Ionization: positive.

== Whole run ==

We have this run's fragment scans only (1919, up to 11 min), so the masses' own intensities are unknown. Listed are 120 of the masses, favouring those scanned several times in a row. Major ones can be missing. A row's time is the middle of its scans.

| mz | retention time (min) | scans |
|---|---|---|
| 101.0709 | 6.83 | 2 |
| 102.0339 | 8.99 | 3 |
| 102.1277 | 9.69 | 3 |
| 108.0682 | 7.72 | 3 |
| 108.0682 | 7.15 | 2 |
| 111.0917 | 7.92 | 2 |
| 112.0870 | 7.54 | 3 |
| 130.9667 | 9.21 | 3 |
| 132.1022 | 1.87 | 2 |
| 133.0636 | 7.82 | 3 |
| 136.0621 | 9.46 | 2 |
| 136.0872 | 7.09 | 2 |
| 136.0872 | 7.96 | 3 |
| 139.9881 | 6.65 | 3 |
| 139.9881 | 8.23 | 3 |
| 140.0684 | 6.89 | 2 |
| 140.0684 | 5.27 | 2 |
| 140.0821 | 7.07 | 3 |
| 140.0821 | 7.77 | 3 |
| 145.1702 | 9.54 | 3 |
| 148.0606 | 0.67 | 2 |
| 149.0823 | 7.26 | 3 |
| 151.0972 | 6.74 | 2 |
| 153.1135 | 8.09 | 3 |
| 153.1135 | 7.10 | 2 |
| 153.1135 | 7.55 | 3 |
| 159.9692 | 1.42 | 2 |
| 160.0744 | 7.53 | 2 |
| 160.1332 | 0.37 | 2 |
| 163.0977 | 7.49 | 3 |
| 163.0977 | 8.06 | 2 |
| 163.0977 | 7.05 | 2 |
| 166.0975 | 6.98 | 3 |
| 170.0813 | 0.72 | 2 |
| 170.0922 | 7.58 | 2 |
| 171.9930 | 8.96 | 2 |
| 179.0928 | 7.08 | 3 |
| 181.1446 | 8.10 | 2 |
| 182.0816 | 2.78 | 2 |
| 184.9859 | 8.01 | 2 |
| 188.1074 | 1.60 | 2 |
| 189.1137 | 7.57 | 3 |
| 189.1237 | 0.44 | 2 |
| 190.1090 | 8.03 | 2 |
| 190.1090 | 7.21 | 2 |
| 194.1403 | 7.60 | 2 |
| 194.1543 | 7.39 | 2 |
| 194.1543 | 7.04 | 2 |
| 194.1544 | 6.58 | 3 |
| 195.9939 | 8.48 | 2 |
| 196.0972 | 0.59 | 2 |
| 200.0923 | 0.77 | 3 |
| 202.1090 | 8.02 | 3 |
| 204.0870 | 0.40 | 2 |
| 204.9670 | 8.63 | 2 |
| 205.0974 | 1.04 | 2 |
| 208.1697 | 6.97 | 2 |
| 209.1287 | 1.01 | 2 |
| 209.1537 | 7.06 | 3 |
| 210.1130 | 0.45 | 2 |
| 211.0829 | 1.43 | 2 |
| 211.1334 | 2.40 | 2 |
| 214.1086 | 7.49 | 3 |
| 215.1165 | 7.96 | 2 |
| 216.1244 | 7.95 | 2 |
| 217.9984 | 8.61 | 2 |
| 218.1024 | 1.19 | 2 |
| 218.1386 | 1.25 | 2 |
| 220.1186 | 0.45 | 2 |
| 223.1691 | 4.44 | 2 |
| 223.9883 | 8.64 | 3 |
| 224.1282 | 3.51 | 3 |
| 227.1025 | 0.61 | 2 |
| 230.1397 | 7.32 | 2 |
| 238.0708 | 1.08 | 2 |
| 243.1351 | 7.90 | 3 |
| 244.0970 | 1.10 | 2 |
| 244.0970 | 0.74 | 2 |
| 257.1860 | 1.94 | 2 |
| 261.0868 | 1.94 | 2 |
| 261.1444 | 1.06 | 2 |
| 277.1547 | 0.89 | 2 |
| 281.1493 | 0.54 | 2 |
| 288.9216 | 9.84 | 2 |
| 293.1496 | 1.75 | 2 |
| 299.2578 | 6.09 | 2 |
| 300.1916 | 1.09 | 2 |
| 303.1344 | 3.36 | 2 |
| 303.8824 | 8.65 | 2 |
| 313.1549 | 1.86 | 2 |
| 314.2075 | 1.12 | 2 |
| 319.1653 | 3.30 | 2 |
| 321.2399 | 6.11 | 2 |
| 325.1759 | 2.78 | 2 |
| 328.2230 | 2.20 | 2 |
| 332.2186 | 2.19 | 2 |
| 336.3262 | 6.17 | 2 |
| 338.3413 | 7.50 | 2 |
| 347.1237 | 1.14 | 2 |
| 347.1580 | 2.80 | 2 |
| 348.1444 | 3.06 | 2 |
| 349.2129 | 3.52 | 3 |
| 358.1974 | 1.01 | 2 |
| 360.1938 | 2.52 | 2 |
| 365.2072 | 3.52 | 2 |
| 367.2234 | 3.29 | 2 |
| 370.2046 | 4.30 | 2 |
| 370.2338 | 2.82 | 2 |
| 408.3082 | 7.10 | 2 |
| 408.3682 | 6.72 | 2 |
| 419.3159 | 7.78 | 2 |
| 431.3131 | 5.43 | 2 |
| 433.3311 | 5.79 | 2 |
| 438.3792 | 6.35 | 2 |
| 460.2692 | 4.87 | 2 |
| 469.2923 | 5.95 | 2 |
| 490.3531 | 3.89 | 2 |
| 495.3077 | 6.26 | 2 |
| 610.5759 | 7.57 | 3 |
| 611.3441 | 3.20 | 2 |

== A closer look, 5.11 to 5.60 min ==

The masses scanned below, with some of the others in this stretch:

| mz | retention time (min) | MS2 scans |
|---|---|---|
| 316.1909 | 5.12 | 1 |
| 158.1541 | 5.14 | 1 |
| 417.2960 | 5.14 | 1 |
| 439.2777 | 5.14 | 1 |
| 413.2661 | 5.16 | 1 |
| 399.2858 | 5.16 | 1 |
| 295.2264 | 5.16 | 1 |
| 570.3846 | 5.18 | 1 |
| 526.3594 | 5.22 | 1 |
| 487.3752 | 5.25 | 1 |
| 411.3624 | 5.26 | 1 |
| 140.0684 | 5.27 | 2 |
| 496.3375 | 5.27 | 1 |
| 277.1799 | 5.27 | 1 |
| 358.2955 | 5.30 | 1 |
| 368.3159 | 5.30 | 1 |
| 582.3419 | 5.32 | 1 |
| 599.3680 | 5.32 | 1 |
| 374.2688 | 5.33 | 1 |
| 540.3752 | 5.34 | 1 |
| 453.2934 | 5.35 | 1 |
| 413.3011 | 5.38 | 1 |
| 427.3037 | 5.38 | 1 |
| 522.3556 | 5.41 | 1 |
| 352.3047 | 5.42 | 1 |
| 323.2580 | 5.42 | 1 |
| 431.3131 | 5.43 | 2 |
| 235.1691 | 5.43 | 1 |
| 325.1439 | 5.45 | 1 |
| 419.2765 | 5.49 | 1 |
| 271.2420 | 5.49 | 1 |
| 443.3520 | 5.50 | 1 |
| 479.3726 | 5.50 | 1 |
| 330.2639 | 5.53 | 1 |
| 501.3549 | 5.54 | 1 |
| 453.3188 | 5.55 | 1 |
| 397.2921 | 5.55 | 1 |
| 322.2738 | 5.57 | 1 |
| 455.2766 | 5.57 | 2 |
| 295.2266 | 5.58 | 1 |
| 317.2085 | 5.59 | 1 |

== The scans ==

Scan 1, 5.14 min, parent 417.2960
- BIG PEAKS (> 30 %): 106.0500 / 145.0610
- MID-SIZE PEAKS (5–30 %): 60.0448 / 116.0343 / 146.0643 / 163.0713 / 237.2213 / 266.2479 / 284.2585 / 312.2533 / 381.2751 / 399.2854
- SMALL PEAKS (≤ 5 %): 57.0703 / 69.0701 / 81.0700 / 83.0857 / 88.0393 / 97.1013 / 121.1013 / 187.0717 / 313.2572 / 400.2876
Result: Likely formula C21H40N2O6 ([M+H]+, ion C21H41N2O6+). Estimated probability 1.00. Class: Carboxylic acids and derivatives.
Annotated peaks:
- 60.0448 = C2H6NO+
- 88.0393 = C3H6NO2+
- 97.1013 = C7H13+
- 106.0500 = C3H8NO3+
- 116.0343 = C4H6NO3+
- 145.0610 = C5H9N2O3+
- 163.0713 = C5H11N2O4+
- 237.2213 = C16H29O+
- 266.2479 = C17H32NO+
- 284.2585 = C17H34NO2+
- 312.2533 = C18H34NO3+
- 381.2751 = C21H37N2O4+ (loss of 2 H2O)
- 399.2854 = C21H39N2O5+ (loss of H2O)
Possible structures for C21H40N2O6 [M+H]+ (probability):
- 0.15 CCCCCCCCCCCCCC(O)CC(=O)NCC(=O)NC(CO)C(=O)O (in silico)
- 0.06 CC(C)CCCCCCCCCCC(O)CC(=O)NCC(=O)NC(CO)C(=O)O (in silico)
- 0.79 other

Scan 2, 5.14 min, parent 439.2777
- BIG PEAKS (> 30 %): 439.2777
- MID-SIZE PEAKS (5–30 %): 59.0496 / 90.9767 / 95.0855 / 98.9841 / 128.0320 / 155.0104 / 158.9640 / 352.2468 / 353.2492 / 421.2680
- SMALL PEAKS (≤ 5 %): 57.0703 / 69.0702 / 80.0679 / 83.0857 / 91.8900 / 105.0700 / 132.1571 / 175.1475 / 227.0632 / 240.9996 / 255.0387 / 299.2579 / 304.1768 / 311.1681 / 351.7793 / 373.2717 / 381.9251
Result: Comes out with scan 1, and together they fit one molecule, C21H40N2O6, as [M+H]+ there and [M+Na]+ here. The ion is then C21H40N2NaO6+.
Annotated peaks:
- 57.0703 = C4H9+
- 59.0496 = C3H7O+
- 69.0702 = C5H9+
- 83.0857 = C6H11+
- 95.0855 = C7H11+
- 105.0700 = C8H9+
- 128.0320 = C3H7NNaO3+
- 175.1475 = C13H19+
- 227.0632 = C7H12N2NaO5+
- 299.2579 = C18H35O3+
- 304.1768 = C14H26NO6+
- 352.2468 = C18H35NNaO4+ (loss of C3H5NO2)
- 373.2717 = C19H37N2O5+ (loss of C2H3NaO)
- 421.2680 = C21H38N2NaO5+ (loss of H2O)
- 439.2777 = C21H40N2NaO6+ (precursor)

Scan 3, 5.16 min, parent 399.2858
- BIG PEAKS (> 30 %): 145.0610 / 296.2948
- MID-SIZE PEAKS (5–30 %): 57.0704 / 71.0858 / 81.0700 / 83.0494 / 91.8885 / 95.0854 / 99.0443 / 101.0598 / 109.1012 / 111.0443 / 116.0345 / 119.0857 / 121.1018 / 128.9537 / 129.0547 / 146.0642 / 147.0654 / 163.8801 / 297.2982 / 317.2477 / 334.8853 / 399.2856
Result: Elutes with scan 1, and together they fit one molecule, C21H40N2O6, as [M+H]+ there and [M+H-H2O]+ here. That would make the ion C21H39N2O5+.
Annotated peaks:
- 57.0704 = C4H9+
- 71.0858 = C5H11+
- 81.0700 = C6H9+
- 83.0494 = C5H7O+
- 95.0854 = C7H11+
- 99.0443 = C5H7O2+
- 101.0598 = C5H9O2+
- 109.1012 = C8H13+
- 111.0443 = C6H7O2+
- 116.0345 = C4H6NO3+
- 119.0857 = C9H11+
- 121.1018 = C9H13+
- 129.0547 = C6H9O3+
- 145.0610 = C5H9N2O3+
- 296.2948 = C19H38NO+
- 399.2856 = C21H39N2O5+ (precursor)

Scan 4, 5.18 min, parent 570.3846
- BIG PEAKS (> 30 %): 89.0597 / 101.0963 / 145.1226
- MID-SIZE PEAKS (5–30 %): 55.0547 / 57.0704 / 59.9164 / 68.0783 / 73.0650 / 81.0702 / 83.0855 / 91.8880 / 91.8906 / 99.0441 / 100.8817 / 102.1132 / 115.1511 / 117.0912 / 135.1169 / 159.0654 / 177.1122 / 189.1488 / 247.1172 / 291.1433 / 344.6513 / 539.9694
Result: Likely formula C27H52O11 ([M+NH4]+, ion C27H56NO11+). Estimated probability 0.94.
Annotated peaks:
- 55.0547 = C4H7+
- 57.0704 = C4H9+
- 73.0650 = C4H9O+
- 81.0702 = C6H9+
- 83.0855 = C6H11+
- 89.0597 = C4H9O2+
- 99.0441 = C5H7O2+
- 101.0963 = C6H13O+
- 117.0912 = C6H13O2+
- 135.1169 = C10H15+
- 145.1226 = C8H17O2+
- 159.0654 = C7H11O4+
- 177.1122 = C8H17O4+
- 189.1488 = C10H21O3+
- 247.1172 = C11H19O6+
- 291.1433 = C13H23O7+
Possible structures for C27H52O11 [M+NH4]+ (probability):
- 0.13 CCCCOCCOCCOCCOCCOC(=O)CCCC(=O)OCCOCCOCCOCCCC (in silico)
- 0.87 other

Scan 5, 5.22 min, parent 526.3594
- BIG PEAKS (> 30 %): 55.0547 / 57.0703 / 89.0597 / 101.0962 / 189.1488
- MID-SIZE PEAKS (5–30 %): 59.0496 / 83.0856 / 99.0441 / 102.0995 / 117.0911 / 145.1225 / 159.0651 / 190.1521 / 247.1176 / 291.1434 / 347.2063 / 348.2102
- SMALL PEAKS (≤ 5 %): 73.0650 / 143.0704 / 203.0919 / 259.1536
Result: Tentatively bis[2-[2-(2-butoxyethoxy)ethoxy]ethyl] pentanedioate, CCCCOCCOCCOCCOC(=O)CCCC(=O)OCCOCCOCCOCCCC or a related isomer (C25H48O10, [M+NH4]+). Estimated probability 0.50.
Annotated peaks:
- 55.0547 = C4H7+
- 57.0703 = C4H9+
- 59.0496 = C3H7O+
- 83.0856 = C6H11+
- 89.0597 = C4H9O2+
- 99.0441 = C5H7O2+
- 101.0962 = C6H13O+
- 117.0911 = C6H13O2+
- 145.1225 = C8H17O2+
- 159.0651 = C7H11O4+
- 189.1488 = C10H21O3+
- 247.1176 = C11H19O6+
Possible structures for C25H48O10 [M+NH4]+ (probability):
- 0.34 bis[2-[2-(2-butoxyethoxy)ethoxy]ethyl] pentanedioate, CCCCOCCOCCOCCOC(=O)CCCC(=O)OCCOCCOCCOCCCC
- 0.03 CCCCOCCOCCOCCOC(=O)CCC(CCOCCOCCOCCCC)C(=O)O
- 0.63 other

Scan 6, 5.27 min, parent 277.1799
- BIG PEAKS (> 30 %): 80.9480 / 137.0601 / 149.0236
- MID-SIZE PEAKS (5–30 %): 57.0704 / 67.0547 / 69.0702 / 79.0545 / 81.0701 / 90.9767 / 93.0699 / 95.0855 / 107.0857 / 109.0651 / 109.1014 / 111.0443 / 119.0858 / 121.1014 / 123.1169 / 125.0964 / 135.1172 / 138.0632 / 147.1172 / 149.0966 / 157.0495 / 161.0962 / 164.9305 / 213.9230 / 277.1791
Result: Composition C17H25O3+; not identified further. Estimated probability 1.00.
Annotated peaks:
- 57.0704 = C4H9+
- 67.0547 = C5H7+
- 69.0702 = C5H9+
- 79.0545 = C6H7+
- 81.0701 = C6H9+
- 93.0699 = C7H9+
- 95.0855 = C7H11+
- 107.0857 = C8H11+
- 109.0651 = C7H9O+
- 109.1014 = C8H13+
- 111.0443 = C6H7O2+
- 119.0858 = C9H11+
- 121.1014 = C9H13+
- 123.1169 = C9H15+
- 125.0964 = C8H13O+
- 135.1172 = C10H15+
- 137.0601 = C8H9O2+
- 147.1172 = C11H15+
- 149.0236 = C8H5O3+
- 149.0966 = C10H13O+
- 161.0962 = C11H13O+
- 277.1791 = C17H25O3+ (precursor)
Possible structures for C17H24O3 [M+H]+ (probability):
- 0.16 shogaol, CCCCCC=CC(=O)CCc1ccc(O)c(OC)c1
- 0.84 other

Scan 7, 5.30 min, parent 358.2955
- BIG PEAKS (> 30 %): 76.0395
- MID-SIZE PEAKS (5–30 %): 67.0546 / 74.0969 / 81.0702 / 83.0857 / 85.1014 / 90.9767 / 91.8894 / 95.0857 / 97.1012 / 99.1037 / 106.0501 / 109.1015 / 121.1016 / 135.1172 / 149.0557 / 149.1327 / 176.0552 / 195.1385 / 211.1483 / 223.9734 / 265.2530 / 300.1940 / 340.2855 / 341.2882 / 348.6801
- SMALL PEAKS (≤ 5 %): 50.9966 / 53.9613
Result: Composition C20H40NO4+; not identified further. Estimated probability 1.00. Class: Carboxylic acids and derivatives.
Annotated peaks:
- 67.0546 = C5H7+
- 74.0969 = C4H12N+
- 76.0395 = C2H6NO2+
- 81.0702 = C6H9+
- 83.0857 = C6H11+
- 85.1014 = C6H13+
- 95.0857 = C7H11+
- 97.1012 = C7H13+
- 106.0501 = C3H8NO3+
- 109.1015 = C8H13+
- 121.1016 = C9H13+
- 135.1172 = C10H15+
- 149.1327 = C11H17+
- 195.1385 = C12H19O2+
- 265.2530 = C18H33O+ (loss of C2H7NO3)
- 340.2855 = C20H38NO3+ (loss of H2O)

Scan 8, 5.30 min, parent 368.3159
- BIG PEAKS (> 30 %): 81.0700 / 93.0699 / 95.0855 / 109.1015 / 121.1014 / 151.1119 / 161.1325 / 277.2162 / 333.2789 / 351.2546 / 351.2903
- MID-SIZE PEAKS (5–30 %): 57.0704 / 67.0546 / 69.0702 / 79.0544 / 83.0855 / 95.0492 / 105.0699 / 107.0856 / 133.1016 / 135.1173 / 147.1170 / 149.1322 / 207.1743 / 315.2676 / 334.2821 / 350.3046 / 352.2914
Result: Likely formula C22H38O3 ([M+NH4]+, ion C22H42NO3+). Estimated probability 0.95.
Annotated peaks:
- 57.0704 = C4H9+
- 67.0546 = C5H7+
- 69.0702 = C5H9+
- 79.0544 = C6H7+
- 81.0700 = C6H9+
- 83.0855 = C6H11+
- 93.0699 = C7H9+
- 95.0492 = C6H7O+
- 95.0855 = C7H11+
- 105.0699 = C8H9+
- 107.0856 = C8H11+
- 109.1015 = C8H13+
- 121.1014 = C9H13+
- 133.1016 = C10H13+
- 135.1173 = C10H15+
- 147.1170 = C11H15+
- 149.1322 = C11H17+
- 151.1119 = C10H15O+
- 161.1325 = C12H17+
- 207.1743 = C14H23O+
- 315.2676 = C22H35O+ (loss of 2 H2O + NH3)
- 333.2789 = C22H37O2+ (loss of H2O + NH3)
- 350.3046 = C22H40NO2+ (loss of H2O)
- 351.2903 = C22H39O3+ (loss of NH3)

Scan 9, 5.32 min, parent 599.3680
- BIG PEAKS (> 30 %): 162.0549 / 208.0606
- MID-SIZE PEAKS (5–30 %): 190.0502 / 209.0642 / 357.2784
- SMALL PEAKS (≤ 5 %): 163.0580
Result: Best ion formula, uncertain: C34H51N2O7+. Estimated probability 0.64.
Annotated peaks:
- 162.0549 = C9H8NO2+
- 190.0502 = C10H8NO3+
- 208.0606 = C10H10NO4+
- 357.2784 = C24H37O2+

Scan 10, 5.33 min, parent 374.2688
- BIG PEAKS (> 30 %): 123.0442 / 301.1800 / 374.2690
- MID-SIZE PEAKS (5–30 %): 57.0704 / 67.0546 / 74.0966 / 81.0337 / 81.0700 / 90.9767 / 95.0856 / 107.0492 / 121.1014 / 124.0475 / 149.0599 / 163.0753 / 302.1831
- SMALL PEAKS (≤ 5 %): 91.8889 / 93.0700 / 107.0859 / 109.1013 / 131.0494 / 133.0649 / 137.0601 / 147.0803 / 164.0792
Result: Likely formula C23H35NO3 ([M+H]+, ion C23H36NO3+). Estimated probability 0.96. Class: Phenols.
Annotated peaks:
- 57.0704 = C4H9+
- 67.0546 = C5H7+
- 74.0966 = C4H12N+
- 81.0337 = C5H5O+
- 81.0700 = C6H9+
- 95.0856 = C7H11+
- 107.0492 = C7H7O+
- 109.1013 = C8H13+
- 121.1014 = C9H13+
- 123.0442 = C7H7O2+
- 133.0649 = C9H9O+
- 149.0599 = C9H9O2+
- 163.0753 = C10H11O2+
- 301.1800 = C19H25O3+ (loss of C4H11N)
- 374.2690 = C23H36NO3+ (precursor)
Possible structures for C23H35NO3 [M+H]+ (probability):
- 0.20 CC(C)CNC(=O)C=CC=CCCCCCCCCc1ccc(O)c(O)c1 (in silico)
- 0.80 other

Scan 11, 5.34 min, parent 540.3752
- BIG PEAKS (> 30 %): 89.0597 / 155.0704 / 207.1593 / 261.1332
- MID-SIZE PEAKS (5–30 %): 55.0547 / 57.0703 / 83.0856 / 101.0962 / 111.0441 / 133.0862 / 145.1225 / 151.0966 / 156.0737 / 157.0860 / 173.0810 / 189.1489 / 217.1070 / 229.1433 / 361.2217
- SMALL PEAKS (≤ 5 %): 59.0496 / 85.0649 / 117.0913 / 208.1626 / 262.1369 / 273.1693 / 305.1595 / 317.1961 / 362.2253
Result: Likely formula C26H50O10 ([M+NH4]+, ion C26H54NO10+). Estimated probability 0.99.
Annotated peaks:
- 55.0547 = C4H7+
- 57.0703 = C4H9+
- 83.0856 = C6H11+
- 89.0597 = C4H9O2+
- 101.0962 = C6H13O+
- 111.0441 = C6H7O2+
- 133.0862 = C6H13O3+
- 145.1225 = C8H17O2+
- 151.0966 = C6H15O4+
- 155.0704 = C8H11O3+
- 157.0860 = C8H13O3+
- 173.0810 = C8H13O4+
- 189.1489 = C10H21O3+
- 207.1593 = C10H23O4+
- 217.1070 = C10H17O5+
- 229.1433 = C12H21O4+
- 261.1332 = C12H21O6+
Possible structures for C26H50O10 [M+NH4]+ (probability):
- 0.47 bis[2-[2-(2-butoxyethoxy)ethoxy]ethyl] hexanedioate, CCCCOCCOCCOCCOC(=O)CCCCC(=O)OCCOCCOCCOCCCC
- 0.53 other

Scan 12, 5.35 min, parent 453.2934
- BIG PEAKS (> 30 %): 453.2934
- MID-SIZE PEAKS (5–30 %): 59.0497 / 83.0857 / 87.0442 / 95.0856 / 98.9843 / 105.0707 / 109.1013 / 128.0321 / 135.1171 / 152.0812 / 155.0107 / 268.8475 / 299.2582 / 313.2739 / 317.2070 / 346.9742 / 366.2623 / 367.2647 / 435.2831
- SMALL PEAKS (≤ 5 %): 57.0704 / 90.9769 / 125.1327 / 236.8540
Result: Best ion formula, uncertain: C22H42N2NaO6+. A better scan would help confirm this. Estimated probability 0.77.
Annotated peaks:
- 57.0704 = C4H9+
- 59.0497 = C3H7O+
- 83.0857 = C6H11+
- 87.0442 = C4H7O2+
- 95.0856 = C7H11+
- 105.0707 = C8H9+
- 109.1013 = C8H13+
- 125.1327 = C9H17+
- 128.0321 = C3H7NNaO3+
- 135.1171 = C10H15+
- 299.2582 = C18H35O3+
- 313.2739 = C19H37O3+
- 317.2070 = C15H29N2O5+
- 366.2623 = C19H37NNaO4+ (loss of C3H5NO2)
- 435.2831 = C22H40N2NaO5+ (loss of H2O)
- 453.2934 = C22H42N2NaO6+ (precursor)

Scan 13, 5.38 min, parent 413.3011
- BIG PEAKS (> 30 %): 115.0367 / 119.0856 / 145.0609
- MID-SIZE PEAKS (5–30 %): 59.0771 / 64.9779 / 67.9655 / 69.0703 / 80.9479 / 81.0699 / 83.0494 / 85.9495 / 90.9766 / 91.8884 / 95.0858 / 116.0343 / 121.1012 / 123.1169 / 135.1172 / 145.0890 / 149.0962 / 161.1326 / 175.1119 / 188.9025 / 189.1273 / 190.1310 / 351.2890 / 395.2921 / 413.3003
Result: Best ion formula, uncertain: C22H41N2O5+. This ion alone may not settle the call. Estimated probability 0.89.
Annotated peaks:
- 69.0703 = C5H9+
- 81.0699 = C6H9+
- 83.0494 = C5H7O+
- 95.0858 = C7H11+
- 116.0343 = C4H6NO3+
- 119.0856 = C9H11+
- 121.1012 = C9H13+
- 123.1169 = C9H15+
- 135.1172 = C10H15+
- 145.0609 = C5H9N2O3+
- 149.0962 = C10H13O+
- 161.1326 = C12H17+
- 175.1119 = C12H15O+
- 189.1273 = C13H17O+
- 395.2921 = C22H39N2O4+ (loss of H2O)
- 413.3003 = C22H41N2O5+ (precursor)

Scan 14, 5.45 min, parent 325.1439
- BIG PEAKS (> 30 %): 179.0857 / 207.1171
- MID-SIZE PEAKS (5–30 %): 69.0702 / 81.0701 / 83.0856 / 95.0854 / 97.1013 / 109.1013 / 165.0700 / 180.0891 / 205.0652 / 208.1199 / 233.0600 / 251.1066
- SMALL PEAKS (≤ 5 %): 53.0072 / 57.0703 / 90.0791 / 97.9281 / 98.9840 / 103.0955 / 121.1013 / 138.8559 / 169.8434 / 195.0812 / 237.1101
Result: Likely formula C20H20O4 ([M+H]+, ion C20H21O4+). Estimated probability 0.92.
Annotated peaks:
- 57.0703 = C4H9+
- 69.0702 = C5H9+
- 81.0701 = C6H9+
- 83.0856 = C6H11+
- 95.0854 = C7H11+
- 97.1013 = C7H13+
- 109.1013 = C8H13+
- 121.1013 = C9H13+
- 165.0700 = C13H9+
- 179.0857 = C14H11+
- 195.0812 = C14H11O+
- 205.0652 = C15H9O+
- 207.1171 = C16H15+
- 251.1066 = C17H15O2+ (loss of C3H6O2)

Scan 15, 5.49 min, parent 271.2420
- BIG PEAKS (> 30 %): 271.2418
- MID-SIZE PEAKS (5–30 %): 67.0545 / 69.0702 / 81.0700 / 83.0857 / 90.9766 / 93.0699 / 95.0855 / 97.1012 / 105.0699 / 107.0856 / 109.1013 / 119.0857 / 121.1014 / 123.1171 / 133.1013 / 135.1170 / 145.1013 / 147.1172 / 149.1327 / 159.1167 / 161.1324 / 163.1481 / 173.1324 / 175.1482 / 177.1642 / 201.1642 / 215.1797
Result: Composition C20H31+; not identified further. Estimated probability 1.00.
Annotated peaks:
- 67.0545 = C5H7+
- 69.0702 = C5H9+
- 81.0700 = C6H9+
- 83.0857 = C6H11+
- 93.0699 = C7H9+
- 95.0855 = C7H11+
- 97.1012 = C7H13+
- 105.0699 = C8H9+
- 107.0856 = C8H11+
- 109.1013 = C8H13+
- 119.0857 = C9H11+
- 121.1014 = C9H13+
- 123.1171 = C9H15+
- 133.1013 = C10H13+
- 135.1170 = C10H15+
- 145.1013 = C11H13+
- 147.1172 = C11H15+
- 149.1327 = C11H17+
- 159.1167 = C12H15+
- 161.1324 = C12H17+
- 163.1481 = C12H19+
- 173.1324 = C13H17+ (loss of C7H14)
- 175.1482 = C13H19+ (loss of C7H12)
- 177.1642 = C13H21+ (loss of C7H10)
- 201.1642 = C15H21+ (loss of C5H10)
- 215.1797 = C16H23+ (loss of C4H8)
- 271.2418 = C20H31+ (precursor)

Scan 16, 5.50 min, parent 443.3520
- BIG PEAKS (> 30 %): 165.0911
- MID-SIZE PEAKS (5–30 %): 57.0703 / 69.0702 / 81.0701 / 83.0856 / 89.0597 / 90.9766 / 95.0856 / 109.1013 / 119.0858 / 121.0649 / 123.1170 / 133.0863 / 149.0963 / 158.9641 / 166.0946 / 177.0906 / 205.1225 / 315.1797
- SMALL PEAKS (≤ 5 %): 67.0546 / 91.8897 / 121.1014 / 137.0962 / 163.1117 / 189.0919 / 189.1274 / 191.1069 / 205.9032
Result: Composition C29H47O3+; not identified further. Estimated probability 1.00. Class: Prenol lipids.
Annotated peaks:
- 57.0703 = C4H9+
- 69.0702 = C5H9+
- 81.0701 = C6H9+
- 83.0856 = C6H11+
- 95.0856 = C7H11+
- 109.1013 = C8H13+
- 119.0858 = C9H11+
- 121.0649 = C8H9O+
- 121.1014 = C9H13+
- 123.1170 = C9H15+
- 149.0963 = C10H13O+
- 163.1117 = C11H15O+
- 165.0911 = C10H13O2+
- 177.0906 = C11H13O2+
- 189.0919 = C12H13O2+
- 189.1274 = C13H17O+
- 191.1069 = C12H15O2+
- 205.1225 = C13H17O2+
Possible structures (probability):
- 0.14 13'-carboxy-alpha-tocopherol, Cc1c(C)c2c(c(C)c1O)CCC(C)(CCCC(C)CCCC(C)CCCC(C)C(=O)O)O2 as [M+H-H2O]+
- 0.13 CC(C)=CCCC(C)=CCCC(C)=CCCC(C)(O)CCc1c(C)c(O)c(C)c(C)c1O as [M+H]+
- 0.73 other

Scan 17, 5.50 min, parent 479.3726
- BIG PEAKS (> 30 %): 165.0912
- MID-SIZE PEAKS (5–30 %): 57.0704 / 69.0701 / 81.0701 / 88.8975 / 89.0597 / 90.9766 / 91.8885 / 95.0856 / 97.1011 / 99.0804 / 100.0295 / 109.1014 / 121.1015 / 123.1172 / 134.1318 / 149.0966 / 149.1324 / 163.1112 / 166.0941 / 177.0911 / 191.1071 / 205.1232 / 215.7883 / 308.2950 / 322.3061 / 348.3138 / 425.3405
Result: Likely formula C29H50O5 ([M+H]+, ion C29H51O5+). Estimated probability 0.94. Class: Prenol lipids.
Annotated peaks:
- 57.0704 = C4H9+
- 69.0701 = C5H9+
- 81.0701 = C6H9+
- 95.0856 = C7H11+
- 97.1011 = C7H13+
- 99.0804 = C6H11O+
- 109.1014 = C8H13+
- 121.1015 = C9H13+
- 123.1172 = C9H15+
- 149.0966 = C10H13O+
- 149.1324 = C11H17+
- 163.1112 = C11H15O+
- 165.0912 = C10H13O2+
- 177.0911 = C11H13O2+
- 191.1071 = C12H15O2+
- 205.1232 = C13H17O2+
- 425.3405 = C29H45O2+ (loss of 3 H2O)

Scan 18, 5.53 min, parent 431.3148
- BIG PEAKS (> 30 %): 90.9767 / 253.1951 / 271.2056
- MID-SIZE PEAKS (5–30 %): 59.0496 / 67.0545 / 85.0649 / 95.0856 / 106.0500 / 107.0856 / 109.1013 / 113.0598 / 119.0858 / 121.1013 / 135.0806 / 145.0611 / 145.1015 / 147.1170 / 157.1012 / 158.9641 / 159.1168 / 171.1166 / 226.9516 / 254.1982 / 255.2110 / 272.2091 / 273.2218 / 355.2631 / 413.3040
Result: Likely formula C27H42O4 ([M+H]+, ion C27H43O4+). Estimated probability 0.97. Class: Steroids and steroid derivatives.
Annotated peaks:
- 59.0496 = C3H7O+
- 67.0545 = C5H7+
- 85.0649 = C5H9O+
- 95.0856 = C7H11+
- 107.0856 = C8H11+
- 109.1013 = C8H13+
- 113.0598 = C6H9O2+
- 119.0858 = C9H11+
- 121.1013 = C9H13+
- 135.0806 = C9H11O+
- 145.1015 = C11H13+
- 147.1170 = C11H15+
- 157.1012 = C12H13+
- 159.1168 = C12H15+
- 171.1166 = C13H15+
- 253.1951 = C19H25+
- 255.2110 = C19H27+
- 271.2056 = C19H27O+
- 273.2218 = C19H29O+
- 355.2631 = C24H35O2+ (loss of C3H8O2)
- 413.3040 = C27H41O3+ (loss of H2O)

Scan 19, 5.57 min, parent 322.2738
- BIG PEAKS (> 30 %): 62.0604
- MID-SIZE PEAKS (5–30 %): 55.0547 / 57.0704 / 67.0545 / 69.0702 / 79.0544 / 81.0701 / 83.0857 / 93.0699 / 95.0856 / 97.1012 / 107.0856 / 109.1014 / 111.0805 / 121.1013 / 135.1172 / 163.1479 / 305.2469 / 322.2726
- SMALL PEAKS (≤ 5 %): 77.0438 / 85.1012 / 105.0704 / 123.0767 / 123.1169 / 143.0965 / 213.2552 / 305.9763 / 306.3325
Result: [M+H]+ of NAE 18:3, C20H35NO2 (rule-based lipid annotation).
Annotated peaks:
- 55.0547 = C4H7+
- 57.0704 = C4H9+
- 62.0604 = C2H8NO+
- 67.0545 = C5H7+
- 69.0702 = C5H9+
- 79.0544 = C6H7+
- 81.0701 = C6H9+
- 83.0857 = C6H11+
- 93.0699 = C7H9+
- 95.0856 = C7H11+
- 97.1012 = C7H13+
- 105.0704 = C8H9+
- 107.0856 = C8H11+
- 109.1014 = C8H13+
- 111.0805 = C7H11O+
- 121.1013 = C9H13+
- 123.1169 = C9H15+
- 135.1172 = C10H15+
- 163.1479 = C12H19+
- 305.2469 = C20H33O2+ (loss of NH3)
- 322.2726 = C20H36NO2+ (precursor)

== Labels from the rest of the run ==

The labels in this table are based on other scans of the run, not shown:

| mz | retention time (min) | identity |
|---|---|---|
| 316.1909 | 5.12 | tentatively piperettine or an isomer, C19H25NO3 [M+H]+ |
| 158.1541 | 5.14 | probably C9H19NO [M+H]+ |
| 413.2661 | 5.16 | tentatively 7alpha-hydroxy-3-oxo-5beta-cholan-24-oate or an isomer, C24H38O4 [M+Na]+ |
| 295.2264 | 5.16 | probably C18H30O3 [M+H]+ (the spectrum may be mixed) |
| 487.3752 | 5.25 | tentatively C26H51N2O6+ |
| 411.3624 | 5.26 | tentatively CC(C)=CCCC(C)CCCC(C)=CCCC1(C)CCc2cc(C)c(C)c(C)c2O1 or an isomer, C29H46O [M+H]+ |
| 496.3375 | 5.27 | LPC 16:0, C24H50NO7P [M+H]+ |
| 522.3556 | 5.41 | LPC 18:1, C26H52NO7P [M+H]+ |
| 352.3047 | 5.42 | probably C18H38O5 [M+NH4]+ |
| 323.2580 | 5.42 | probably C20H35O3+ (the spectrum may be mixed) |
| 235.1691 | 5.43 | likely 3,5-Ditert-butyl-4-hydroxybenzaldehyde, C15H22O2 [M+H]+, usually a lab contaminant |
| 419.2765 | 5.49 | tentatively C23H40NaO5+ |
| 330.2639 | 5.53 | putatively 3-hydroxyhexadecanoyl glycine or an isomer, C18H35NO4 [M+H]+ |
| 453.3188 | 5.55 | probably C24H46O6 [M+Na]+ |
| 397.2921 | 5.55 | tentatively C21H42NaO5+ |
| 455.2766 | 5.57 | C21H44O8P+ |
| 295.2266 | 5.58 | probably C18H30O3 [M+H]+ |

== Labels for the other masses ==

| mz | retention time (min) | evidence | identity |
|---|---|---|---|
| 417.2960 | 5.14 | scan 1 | probably C21H40N2O6 [M+H]+ |
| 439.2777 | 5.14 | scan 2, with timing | probably [M+Na]+ of the molecule that gives 417.2960 (C21H40N2O6) |
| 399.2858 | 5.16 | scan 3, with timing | probably [M+H-H2O]+ of the molecule that gives 417.2960 (C21H40N2O6) |
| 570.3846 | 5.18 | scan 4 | probably C27H52O11 [M+NH4]+ |
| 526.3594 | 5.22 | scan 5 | tentatively bis[2-[2-(2-butoxyethoxy)ethoxy]ethyl] pentanedioate or an isomer, C25H48O10 [M+NH4]+, usually a lab contaminant |
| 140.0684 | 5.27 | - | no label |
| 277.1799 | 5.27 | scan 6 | C17H25O3+ |
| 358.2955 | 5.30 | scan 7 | C20H40NO4+ |
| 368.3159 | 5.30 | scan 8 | probably C22H38O3 [M+NH4]+ |
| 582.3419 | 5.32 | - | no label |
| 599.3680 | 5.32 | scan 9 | tentatively C34H51N2O7+ |
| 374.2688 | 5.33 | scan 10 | probably C23H35NO3 [M+H]+ |
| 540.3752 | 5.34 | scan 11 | probably C26H50O10 [M+NH4]+ |
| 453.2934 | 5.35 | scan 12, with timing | tentatively C22H42N2NaO6+, though it may just be [M+Na]+ of the molecule that gives 431.3131 (C27H42O4) |
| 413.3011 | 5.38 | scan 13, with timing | tentatively C22H41N2O5+, though it may just be [M+H-H2O]+ of the molecule that gives 431.3131 (C27H42O4) |
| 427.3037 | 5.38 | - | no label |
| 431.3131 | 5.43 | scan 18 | probably C27H42O4 [M+H]+ |
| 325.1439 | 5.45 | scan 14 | probably C20H20O4 [M+H]+ |
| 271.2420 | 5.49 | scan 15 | C20H31+ |
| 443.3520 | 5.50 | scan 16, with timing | probably [M+H-2H2O]+ of the molecule that gives 479.3726 (C29H50O5) |
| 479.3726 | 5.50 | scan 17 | probably C29H50O5 [M+H]+ |
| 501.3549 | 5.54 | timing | probably [M+Na]+ of the molecule that gives 479.3726 (C29H50O5) |
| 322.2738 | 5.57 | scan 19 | NAE 18:3, C20H35NO2 [M+H]+ |
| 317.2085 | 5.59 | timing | probably [M+Na]+ of the molecule that gives 295.2266 (C18H30O3) |

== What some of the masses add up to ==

- At 5.14 min, 3 masses probably come from one molecule, C21H40N2O6: 417.2960 [M+H]+, 439.2777 [M+Na]+ and 399.2858 [M+H-H2O]+.
- At 5.50 min, 3 masses probably come from one molecule, C29H50O5: 479.3726 [M+H]+, 501.3549 [M+Na]+ and 443.3520 [M+H-2H2O]+.
- At 5.58 min, 2 masses probably come from one molecule, C18H30O3: 295.2266 [M+H]+ and 317.2085 [M+Na]+.